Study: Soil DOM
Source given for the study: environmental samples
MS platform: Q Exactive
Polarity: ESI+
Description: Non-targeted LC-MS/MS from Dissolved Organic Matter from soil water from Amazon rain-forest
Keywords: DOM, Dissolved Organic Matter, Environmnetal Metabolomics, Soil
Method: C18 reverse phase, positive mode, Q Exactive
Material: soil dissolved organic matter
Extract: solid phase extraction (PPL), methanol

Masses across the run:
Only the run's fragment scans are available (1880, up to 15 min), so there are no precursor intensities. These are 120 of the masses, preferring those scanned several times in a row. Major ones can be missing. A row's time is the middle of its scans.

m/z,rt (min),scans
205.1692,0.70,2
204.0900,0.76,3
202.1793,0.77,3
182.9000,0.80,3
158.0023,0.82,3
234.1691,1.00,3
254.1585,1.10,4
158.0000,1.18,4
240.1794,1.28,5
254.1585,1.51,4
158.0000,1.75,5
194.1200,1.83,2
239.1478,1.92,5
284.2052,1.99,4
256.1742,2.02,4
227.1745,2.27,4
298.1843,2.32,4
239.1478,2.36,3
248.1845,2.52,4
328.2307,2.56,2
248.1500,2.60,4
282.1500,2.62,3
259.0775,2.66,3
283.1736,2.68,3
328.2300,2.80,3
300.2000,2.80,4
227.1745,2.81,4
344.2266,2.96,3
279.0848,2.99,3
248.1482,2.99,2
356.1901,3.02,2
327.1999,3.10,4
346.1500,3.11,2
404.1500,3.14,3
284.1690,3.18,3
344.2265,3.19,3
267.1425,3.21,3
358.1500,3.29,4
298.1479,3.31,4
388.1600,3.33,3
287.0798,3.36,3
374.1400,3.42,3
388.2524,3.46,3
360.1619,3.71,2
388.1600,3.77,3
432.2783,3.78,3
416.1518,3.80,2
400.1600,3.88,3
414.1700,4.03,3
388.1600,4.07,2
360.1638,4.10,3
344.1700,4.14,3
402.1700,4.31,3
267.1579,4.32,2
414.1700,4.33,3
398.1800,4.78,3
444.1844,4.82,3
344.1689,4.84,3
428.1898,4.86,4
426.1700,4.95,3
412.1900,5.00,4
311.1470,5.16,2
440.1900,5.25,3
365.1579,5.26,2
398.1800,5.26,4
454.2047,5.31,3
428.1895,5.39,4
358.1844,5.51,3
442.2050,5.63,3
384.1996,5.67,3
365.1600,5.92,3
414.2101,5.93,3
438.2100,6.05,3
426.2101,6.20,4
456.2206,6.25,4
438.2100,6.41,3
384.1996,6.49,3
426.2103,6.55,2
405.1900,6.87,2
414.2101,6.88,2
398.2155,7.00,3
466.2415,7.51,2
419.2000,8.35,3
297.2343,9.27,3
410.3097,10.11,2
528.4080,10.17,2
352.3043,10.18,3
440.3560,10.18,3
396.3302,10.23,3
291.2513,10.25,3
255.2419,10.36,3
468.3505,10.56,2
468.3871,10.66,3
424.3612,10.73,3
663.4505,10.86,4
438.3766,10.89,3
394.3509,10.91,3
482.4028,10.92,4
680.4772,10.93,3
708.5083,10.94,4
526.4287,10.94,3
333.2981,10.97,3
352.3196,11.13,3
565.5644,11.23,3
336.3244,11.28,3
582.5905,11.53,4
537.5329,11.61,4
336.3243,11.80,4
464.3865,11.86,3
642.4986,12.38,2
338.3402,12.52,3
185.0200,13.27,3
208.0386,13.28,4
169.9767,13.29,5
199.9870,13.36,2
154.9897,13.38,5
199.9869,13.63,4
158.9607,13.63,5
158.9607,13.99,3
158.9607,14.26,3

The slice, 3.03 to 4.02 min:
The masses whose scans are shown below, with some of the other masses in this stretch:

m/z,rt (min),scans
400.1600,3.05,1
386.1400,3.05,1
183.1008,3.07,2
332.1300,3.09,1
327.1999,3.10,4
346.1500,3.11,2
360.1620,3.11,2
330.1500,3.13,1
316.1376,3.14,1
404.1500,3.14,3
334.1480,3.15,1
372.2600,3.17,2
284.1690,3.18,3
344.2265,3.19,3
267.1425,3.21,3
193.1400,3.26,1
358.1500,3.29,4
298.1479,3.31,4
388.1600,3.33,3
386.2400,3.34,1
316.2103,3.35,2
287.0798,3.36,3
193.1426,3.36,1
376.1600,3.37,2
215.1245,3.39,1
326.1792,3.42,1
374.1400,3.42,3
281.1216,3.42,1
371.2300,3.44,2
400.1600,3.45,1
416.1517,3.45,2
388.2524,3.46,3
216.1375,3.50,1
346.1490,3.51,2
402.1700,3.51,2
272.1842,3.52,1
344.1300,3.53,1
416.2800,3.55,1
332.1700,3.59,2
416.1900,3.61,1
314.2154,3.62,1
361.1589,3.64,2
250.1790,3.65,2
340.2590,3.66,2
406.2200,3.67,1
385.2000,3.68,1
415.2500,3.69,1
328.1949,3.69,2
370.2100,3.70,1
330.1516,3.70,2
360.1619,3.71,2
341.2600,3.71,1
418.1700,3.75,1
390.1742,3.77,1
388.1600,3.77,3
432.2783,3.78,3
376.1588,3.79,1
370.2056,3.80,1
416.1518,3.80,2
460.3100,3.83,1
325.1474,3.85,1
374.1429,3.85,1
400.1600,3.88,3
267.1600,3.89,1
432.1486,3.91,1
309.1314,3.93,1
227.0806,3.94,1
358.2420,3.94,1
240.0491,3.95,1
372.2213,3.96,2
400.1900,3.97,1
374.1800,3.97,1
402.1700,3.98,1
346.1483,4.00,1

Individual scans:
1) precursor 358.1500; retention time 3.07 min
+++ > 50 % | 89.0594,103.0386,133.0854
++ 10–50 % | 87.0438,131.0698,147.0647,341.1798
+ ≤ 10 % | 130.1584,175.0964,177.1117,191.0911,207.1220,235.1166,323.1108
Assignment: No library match. No confident formula. Fragments with one fitting formula: 147.0647 C6H11O4+, 133.0854 C6H13O3+, 131.0698 C6H11O3+, 103.0386 C4H7O3+, 89.0594 C4H9O2+, 87.0438 C4H7O2+.

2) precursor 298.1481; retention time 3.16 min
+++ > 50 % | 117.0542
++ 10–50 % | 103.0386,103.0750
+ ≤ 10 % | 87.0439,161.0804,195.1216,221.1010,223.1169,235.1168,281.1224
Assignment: [M+NH4]+ of C11H20O8; best candidate, uncertain: COC(=O)COCCOCCOCCOCC(=O)O. Likely class: Carboxylic acids and derivatives.
Candidates for C11H20O8 [M+NH4]+, with the chance of each: COC(=O)COCCOCCOCCOCC(=O)O (57%) | none of these (43%)
Annotated peaks: m/z 103.0386 C4H7O3+ | m/z 103.0750 C5H11O2+ | m/z 117.0542 C5H9O3+ | m/z 161.0804 C7H13O4+ | m/z 223.1169 C9H19O6+ | m/z 235.1168 C10H19O6+

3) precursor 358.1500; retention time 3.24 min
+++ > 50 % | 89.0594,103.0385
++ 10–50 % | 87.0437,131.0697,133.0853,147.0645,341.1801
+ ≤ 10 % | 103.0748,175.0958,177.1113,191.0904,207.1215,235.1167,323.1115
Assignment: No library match. Candidate ion formulas, none certain: C13H28NO8S+, score 0.10. Fragments with one fitting formula: 147.0645 C6H11O4+, 133.0853 C6H13O3+, 131.0697 C6H11O3+, 103.0385 C4H7O3+, 89.0594 C4H9O2+, 87.0437 C4H7O2+.

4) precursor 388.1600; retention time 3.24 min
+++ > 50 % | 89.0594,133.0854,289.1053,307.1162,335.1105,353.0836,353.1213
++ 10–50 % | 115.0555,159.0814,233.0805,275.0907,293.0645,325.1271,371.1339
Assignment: Likely metal adduct ion.

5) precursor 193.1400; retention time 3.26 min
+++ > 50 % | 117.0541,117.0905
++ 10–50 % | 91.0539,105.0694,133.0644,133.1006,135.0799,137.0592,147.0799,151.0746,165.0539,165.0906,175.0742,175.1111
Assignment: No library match. No confident formula. Fragments with one fitting formula: 117.0905 C6H13O2+.

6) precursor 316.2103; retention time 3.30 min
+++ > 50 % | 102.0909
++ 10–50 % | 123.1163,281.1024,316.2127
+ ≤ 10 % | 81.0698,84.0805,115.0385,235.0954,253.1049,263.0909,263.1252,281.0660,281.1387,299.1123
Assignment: C16H30NO5+; most likely C16H29NO5 as [M+H]+. No structure assigned.
Annotated peaks: m/z 81.0698 C6H9+ | m/z 84.0805 C5H10N+ | m/z 102.0909 C5H12NO+ | m/z 115.0385 C5H7O3+ | m/z 123.1163 C9H15+ | m/z 316.2127 C16H30NO5+ (precursor)

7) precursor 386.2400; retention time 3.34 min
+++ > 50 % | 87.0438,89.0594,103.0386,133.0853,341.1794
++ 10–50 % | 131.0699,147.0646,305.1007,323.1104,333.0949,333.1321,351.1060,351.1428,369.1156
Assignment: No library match. No confident formula. Fragments with one fitting formula: 147.0646 C6H11O4+, 133.0853 C6H13O3+, 131.0699 C6H11O3+, 103.0386 C4H7O3+, 89.0594 C4H9O2+, 87.0438 C4H7O2+.

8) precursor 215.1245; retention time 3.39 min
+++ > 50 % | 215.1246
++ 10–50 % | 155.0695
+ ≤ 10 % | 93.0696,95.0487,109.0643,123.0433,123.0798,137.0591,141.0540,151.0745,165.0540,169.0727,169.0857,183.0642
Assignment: The ion is C9H20NaO4+. Another ion of the same compound would help confirm this.

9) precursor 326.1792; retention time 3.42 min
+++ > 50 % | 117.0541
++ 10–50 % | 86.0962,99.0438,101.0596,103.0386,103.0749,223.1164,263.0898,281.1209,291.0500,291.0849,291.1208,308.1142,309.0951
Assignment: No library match. Candidate ion formulas, none certain: C13H28NO8+, score 0.44. Neutral losses: C2H7N to 281.1209. Fragments with one fitting formula: 117.0541 C5H9O3+, 103.0749 C5H11O2+, 103.0386 C4H7O3+, 101.0596 C5H9O2+, 99.0438 C5H7O2+, 86.0962 C5H12N+.

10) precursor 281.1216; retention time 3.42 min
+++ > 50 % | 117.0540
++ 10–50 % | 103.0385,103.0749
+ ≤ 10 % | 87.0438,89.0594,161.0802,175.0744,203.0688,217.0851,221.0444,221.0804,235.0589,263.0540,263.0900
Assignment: C11H21O8+; most likely C11H20O8 as [M+H]+. No structure assigned. Likely class: Carboxylic acids and derivatives.
Candidates for C11H20O8 [M+H]+, with the chance of each: COC(=O)COCCOCCOCCOCC(=O)O (51%) | none of these (49%)
Annotated peaks: m/z 103.0385 C4H7O3+ | m/z 103.0749 C5H11O2+ | m/z 117.0540 C5H9O3+

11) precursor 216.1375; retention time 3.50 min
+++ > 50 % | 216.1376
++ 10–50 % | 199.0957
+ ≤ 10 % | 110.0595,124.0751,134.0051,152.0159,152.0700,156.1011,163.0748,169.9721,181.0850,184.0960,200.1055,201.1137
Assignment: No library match. No confident formula. Fragments with one fitting formula: 124.0751 C7H10NO+, 110.0595 C6H8NO+.

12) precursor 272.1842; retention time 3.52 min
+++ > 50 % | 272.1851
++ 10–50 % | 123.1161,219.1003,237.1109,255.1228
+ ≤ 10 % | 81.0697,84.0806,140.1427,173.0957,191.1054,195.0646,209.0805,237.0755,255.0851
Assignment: C14H26NO4+; most likely C14H25NO4 as [M+H]+. No structure assigned.

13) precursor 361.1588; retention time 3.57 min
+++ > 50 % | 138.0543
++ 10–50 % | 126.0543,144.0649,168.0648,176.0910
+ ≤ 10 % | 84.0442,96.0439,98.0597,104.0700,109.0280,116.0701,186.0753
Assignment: Ion formula probably C15H25N2O8+.
Candidates, with the chance of each: COC(=O)C(C)NC(=O)C(C)OC1C(O)C2COC(O2)C1NC(C)=O as [M+H]+ (in silico) (9%) | COC(=O)C(C)NC(=O)C(C)OC1C(O)C(CO)OC(O)C1NC(C)=O as [M+H-H2O]+ (in silico) (4%) | none of these (87%)
Annotated peaks: m/z 96.0439 C5H6NO+ | m/z 98.0597 C5H8NO+ | m/z 104.0700 C4H10NO2+ | m/z 116.0701 C5H10NO2+ | m/z 126.0543 C6H8NO2+ | m/z 138.0543 C7H8NO2+ | m/z 144.0649 C6H10NO3+ | m/z 168.0648 C8H10NO3+ | m/z 176.0910 C7H14NO4+ | m/z 186.0753 C8H12NO4+

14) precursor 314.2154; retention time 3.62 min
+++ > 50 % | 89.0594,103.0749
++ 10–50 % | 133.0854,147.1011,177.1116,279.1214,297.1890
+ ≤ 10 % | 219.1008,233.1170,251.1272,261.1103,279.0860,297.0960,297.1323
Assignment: C13H32NO7+; most likely C13H28O7 as [M+NH4]+. No structure assigned.
Candidates for C13H28O7 [M+NH4]+, with the chance of each: hexaethylene glycol monomethyl ether, COCCOCCOCCOCCOCCOCCO (46%) | none of these (54%)
Annotated peaks: m/z 89.0594 C4H9O2+ | m/z 103.0749 C5H11O2+ | m/z 133.0854 C6H13O3+ | m/z 147.1011 C7H15O3+ | m/z 297.1890 C13H29O7+

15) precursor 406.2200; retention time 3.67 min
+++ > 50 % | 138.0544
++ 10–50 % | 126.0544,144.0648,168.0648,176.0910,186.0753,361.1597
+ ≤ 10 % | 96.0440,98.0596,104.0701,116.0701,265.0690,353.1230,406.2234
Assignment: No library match. Candidate ion formulas, none certain: C22H32NO6+, score 0.52. Under C22H32NO6+: assigned product ions: 186.0753 C8H12NO4+, 176.0910 C7H14NO4+, 168.0648 C8H10NO3+.

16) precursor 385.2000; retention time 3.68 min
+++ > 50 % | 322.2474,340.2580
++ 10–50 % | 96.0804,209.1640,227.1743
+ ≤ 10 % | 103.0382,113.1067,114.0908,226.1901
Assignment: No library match. No confident formula. Fragments with one fitting formula: 114.0908 C6H12NO+, 96.0804 C6H10N+.

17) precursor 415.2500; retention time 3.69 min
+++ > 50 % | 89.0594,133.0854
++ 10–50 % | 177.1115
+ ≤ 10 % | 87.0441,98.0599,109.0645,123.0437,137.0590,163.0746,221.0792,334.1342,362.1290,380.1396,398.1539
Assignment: [M+H]+ of C18H38O10, probably Nonaethylene glycol, OCCOCCOCCOCCOCCOCCOCCOCCOCCO. Likely class: Organooxygen compounds.
Candidates for C18H38O10 [M+H]+, with the chance of each: Nonaethylene glycol, OCCOCCOCCOCCOCCOCCOCCOCCOCCO (90%) | none of these (10%)
Annotated peaks: m/z 87.0441 C4H7O2+ | m/z 89.0594 C4H9O2+ (*CCOCCO) | m/z 133.0854 C6H13O3+ (*CCOCCOCCO) | m/z 177.1115 C8H17O4+ (*CCOCCOCCOCCO)

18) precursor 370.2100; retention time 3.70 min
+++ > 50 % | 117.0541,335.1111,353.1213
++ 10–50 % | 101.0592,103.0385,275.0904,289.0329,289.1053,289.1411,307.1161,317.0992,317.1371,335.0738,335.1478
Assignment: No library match. No confident formula. Fragments with one fitting formula: 117.0541 C5H9O3+, 103.0385 C4H7O3+, 101.0592 C5H9O2+.

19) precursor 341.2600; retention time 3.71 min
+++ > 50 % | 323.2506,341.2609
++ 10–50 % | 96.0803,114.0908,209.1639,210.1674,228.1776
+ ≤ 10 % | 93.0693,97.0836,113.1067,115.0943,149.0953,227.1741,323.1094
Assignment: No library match. No confident formula. Neutral losses: H2O to 323.2506. Fragments with one fitting formula: 114.0908 C6H12NO+, 113.1067 C6H13N2+, 96.0803 C6H10N+, 93.0693 C7H9+.

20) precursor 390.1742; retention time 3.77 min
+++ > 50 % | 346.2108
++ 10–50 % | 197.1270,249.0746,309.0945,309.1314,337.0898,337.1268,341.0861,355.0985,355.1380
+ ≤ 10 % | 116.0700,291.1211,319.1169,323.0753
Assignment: Ion formula probably C17H28NO9+. Another ion of the same compound would help confirm this. Much of the strong signal is not assigned to this ion.

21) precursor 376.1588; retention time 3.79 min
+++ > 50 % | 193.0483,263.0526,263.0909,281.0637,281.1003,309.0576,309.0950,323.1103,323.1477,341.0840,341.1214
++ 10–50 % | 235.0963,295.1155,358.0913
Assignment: C16H26NO9+; most likely C16H22O9 as [M+NH4]+. No structure assigned.
Annotated peaks: m/z 193.0483 C10H9O4+ | m/z 235.0963 C13H15O4+ | m/z 263.0909 C14H15O5+ | m/z 281.0637 C13H13O7+ | m/z 281.1003 C14H17O6+ | m/z 295.1155 C15H19O6+ | m/z 309.0950 C15H17O7+ | m/z 323.1103 C16H19O7+ | m/z 341.1214 C16H21O8+

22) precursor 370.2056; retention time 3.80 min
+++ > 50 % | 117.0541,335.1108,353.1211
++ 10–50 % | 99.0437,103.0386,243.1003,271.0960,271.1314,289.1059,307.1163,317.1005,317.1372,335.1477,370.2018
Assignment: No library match. No confident formula. Fragments with one fitting formula: 117.0541 C5H9O3+, 103.0386 C4H7O3+, 99.0437 C5H7O2+.

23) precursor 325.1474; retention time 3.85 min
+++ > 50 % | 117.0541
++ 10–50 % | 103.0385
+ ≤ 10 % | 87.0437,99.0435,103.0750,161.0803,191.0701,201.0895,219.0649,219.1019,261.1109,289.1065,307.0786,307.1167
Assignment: C13H25O9+; most likely C13H24O9 as [M+H]+. No structure assigned.
Candidates for C13H24O9 [M+H]+, with the chance of each: COC(=O)COCCOCCOCCOCCOCC(=O)O (27%) | none of these (73%)
Annotated peaks: m/z 103.0385 C4H7O3+ | m/z 103.0750 C5H11O2+ | m/z 117.0541 C5H9O3+ | m/z 161.0803 C7H13O4+

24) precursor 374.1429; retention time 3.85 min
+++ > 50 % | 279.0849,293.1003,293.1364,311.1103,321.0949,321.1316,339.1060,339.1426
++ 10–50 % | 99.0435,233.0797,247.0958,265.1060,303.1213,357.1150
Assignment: C16H24NO9+; most likely C16H20O9 as [M+NH4]+. No structure assigned.
Annotated peaks: m/z 99.0435 C5H7O2+ | m/z 233.0797 C13H13O4+ | m/z 247.0958 C14H15O4+ | m/z 265.1060 C14H17O5+ | m/z 279.0849 C14H15O6+ | m/z 293.1003 C15H17O6+ | m/z 311.1103 C15H19O7+ | m/z 321.0949 C16H17O7+ | m/z 339.1060 C16H19O8+

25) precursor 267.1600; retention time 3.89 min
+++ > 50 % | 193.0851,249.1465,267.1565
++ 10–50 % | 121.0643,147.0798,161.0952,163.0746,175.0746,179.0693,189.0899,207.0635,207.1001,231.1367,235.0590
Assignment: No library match. No confident formula. Fragments with one fitting formula: 121.0643 C8H9O+.

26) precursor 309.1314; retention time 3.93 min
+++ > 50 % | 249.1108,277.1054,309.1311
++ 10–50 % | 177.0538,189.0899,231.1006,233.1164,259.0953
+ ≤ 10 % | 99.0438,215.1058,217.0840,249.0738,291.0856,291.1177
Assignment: Reads as calcium adduct ion (CaC10H25N2O6+).

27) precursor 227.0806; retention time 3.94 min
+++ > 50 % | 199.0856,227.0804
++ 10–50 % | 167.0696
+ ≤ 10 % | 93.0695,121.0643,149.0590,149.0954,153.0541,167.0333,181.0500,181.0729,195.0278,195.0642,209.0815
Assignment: C13H11N2O2+; most likely C13H10N2O2 as [M+H]+. No structure assigned.
Annotated peaks: m/z 149.0590 C9H9O2+ | m/z 199.0856 C12H11N2O+ | m/z 227.0804 C13H11N2O2+ (precursor)

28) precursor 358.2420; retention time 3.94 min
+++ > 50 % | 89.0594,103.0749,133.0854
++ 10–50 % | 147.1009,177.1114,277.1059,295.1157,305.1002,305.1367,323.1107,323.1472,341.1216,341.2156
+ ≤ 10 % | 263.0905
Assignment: Tentatively COCCOCCOCCOCCOCCOCCOCCO or a related isomer (C15H32O8, [M+NH4]+). Likely class: Organooxygen compounds.
Candidates for C15H32O8 [M+NH4]+, with the chance of each: COCCOCCOCCOCCOCCOCCOCCO (40%) | none of these (60%)
Annotated peaks: m/z 89.0594 C4H9O2+ | m/z 103.0749 C5H11O2+ | m/z 133.0854 C6H13O3+ | m/z 147.1009 C7H15O3+ | m/z 177.1114 C8H17O4+ | m/z 341.2156 C15H33O8+

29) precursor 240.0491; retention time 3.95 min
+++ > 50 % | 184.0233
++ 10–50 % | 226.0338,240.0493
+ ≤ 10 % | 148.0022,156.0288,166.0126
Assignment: Ion formula probably C10H10NO6+.
Candidates for C10H9NO6 [M+H]+, with the chance of each: 2,6-bis(methoxycarbonyl)pyridine-4-carboxylic acid, COC(=O)c1cc(C(=O)O)cc(C(=O)OC)n1 (41%) | 4,6-bis(methoxycarbonyl)pyridine-2-carboxylic acid, COC(=O)c1cc(C(=O)O)nc(C(=O)OC)c1 (5%) | none of these (54%)
Annotated peaks: m/z 184.0233 C7H6NO5+ | m/z 226.0338 C9H8NO6+ | m/z 240.0493 C10H10NO6+ (precursor)

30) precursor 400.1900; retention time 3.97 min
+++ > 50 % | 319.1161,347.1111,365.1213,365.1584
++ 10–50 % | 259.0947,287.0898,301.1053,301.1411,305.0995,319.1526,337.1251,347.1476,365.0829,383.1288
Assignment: Likely metal adduct ion.

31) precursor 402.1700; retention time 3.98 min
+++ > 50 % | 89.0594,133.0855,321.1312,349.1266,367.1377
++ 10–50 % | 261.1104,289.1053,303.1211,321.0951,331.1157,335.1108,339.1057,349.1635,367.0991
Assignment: Likely metal adduct ion.

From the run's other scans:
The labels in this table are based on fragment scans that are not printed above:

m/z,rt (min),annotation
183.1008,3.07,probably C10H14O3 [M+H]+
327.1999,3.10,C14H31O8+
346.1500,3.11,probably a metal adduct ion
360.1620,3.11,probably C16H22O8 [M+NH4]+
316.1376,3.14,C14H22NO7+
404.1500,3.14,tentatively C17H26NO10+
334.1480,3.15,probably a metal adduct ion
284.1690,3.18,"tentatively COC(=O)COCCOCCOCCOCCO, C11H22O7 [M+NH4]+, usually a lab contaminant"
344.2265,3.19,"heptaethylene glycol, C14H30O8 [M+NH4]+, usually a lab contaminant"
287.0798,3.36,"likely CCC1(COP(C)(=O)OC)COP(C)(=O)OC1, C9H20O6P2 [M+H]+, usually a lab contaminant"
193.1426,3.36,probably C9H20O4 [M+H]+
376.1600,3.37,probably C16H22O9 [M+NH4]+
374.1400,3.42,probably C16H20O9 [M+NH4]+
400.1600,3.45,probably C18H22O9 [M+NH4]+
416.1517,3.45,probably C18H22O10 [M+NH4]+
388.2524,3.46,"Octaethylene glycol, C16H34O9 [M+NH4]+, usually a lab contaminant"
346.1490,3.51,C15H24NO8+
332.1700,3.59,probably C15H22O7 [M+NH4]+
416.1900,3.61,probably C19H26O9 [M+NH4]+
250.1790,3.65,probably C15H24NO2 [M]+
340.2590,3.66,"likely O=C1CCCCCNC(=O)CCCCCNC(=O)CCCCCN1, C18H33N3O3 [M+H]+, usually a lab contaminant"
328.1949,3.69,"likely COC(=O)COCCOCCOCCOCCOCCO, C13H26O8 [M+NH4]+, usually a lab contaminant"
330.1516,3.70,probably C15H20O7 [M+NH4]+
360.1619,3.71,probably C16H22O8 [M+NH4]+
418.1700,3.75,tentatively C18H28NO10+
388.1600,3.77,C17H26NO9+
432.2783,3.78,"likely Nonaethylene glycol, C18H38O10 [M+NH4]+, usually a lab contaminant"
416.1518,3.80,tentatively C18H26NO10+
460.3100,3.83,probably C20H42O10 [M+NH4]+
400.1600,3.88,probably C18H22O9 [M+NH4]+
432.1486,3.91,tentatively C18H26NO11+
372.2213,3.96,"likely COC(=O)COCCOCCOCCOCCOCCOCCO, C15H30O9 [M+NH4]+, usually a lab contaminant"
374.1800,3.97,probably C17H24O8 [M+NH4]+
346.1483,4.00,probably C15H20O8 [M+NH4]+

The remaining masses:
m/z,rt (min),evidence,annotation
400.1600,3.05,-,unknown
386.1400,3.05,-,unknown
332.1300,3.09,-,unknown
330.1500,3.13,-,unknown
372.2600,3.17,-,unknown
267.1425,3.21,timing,"probably [M+H]+ of the molecule that gives 284.1690 (tentatively COC(=O)COCCOCCOCCOCCO), usually a lab contaminant"
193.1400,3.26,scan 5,unknown
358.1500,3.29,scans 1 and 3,unknown
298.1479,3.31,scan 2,"tentatively COC(=O)COCCOCCOCCOCC(=O)O, C11H20O8 [M+NH4]+, usually a lab contaminant"
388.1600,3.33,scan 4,probably a metal adduct ion
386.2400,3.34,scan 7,unknown
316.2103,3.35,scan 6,probably C16H29NO5 [M+H]+
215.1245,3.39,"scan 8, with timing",probably [M+Na]+ of the molecule that gives 193.1426 (C9H20O4)
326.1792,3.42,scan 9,unknown
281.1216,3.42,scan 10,probably C11H20O8 [M+H]+
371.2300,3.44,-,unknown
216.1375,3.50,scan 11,unknown
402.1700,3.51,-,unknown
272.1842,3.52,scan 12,probably C14H25NO4 [M+H]+
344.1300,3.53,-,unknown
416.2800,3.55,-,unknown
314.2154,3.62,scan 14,probably C13H28O7 [M+NH4]+
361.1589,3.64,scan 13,tentatively C15H25N2O8+
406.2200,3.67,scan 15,unknown
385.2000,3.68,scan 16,unknown
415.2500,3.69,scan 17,"likely Nonaethylene glycol, C18H38O10 [M+H]+, usually a lab contaminant"
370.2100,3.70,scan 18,unknown
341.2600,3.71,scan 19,unknown
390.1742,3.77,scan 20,tentatively C17H28NO9+ (the spectrum may be mixed)
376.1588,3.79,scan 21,probably C16H22O9 [M+NH4]+
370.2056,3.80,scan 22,unknown
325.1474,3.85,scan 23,probably C13H24O9 [M+H]+
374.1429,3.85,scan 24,probably C16H20O9 [M+NH4]+
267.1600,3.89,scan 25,unknown
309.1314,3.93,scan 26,probably a calcium adduct ion
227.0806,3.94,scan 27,probably C13H10N2O2 [M+H]+
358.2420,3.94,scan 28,"tentatively COCCOCCOCCOCCOCCOCCOCCO or an isomer, C15H32O8 [M+NH4]+, usually a lab contaminant"
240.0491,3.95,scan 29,tentatively C10H10NO6+
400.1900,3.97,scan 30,probably a metal adduct ion
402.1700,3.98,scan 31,probably a metal adduct ion

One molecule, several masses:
- At 3.18 min, 2 masses probably come from one molecule, tentatively COC(=O)COCCOCCOCCOCCO (C11H22O7), usually a lab contaminant: 284.1690 [M+NH4]+ and 267.1425 [M+H]+.
- At 3.36 min, 2 masses probably come from one molecule, C9H20O4: 193.1426 [M+H]+ and 215.1245 [M+Na]+.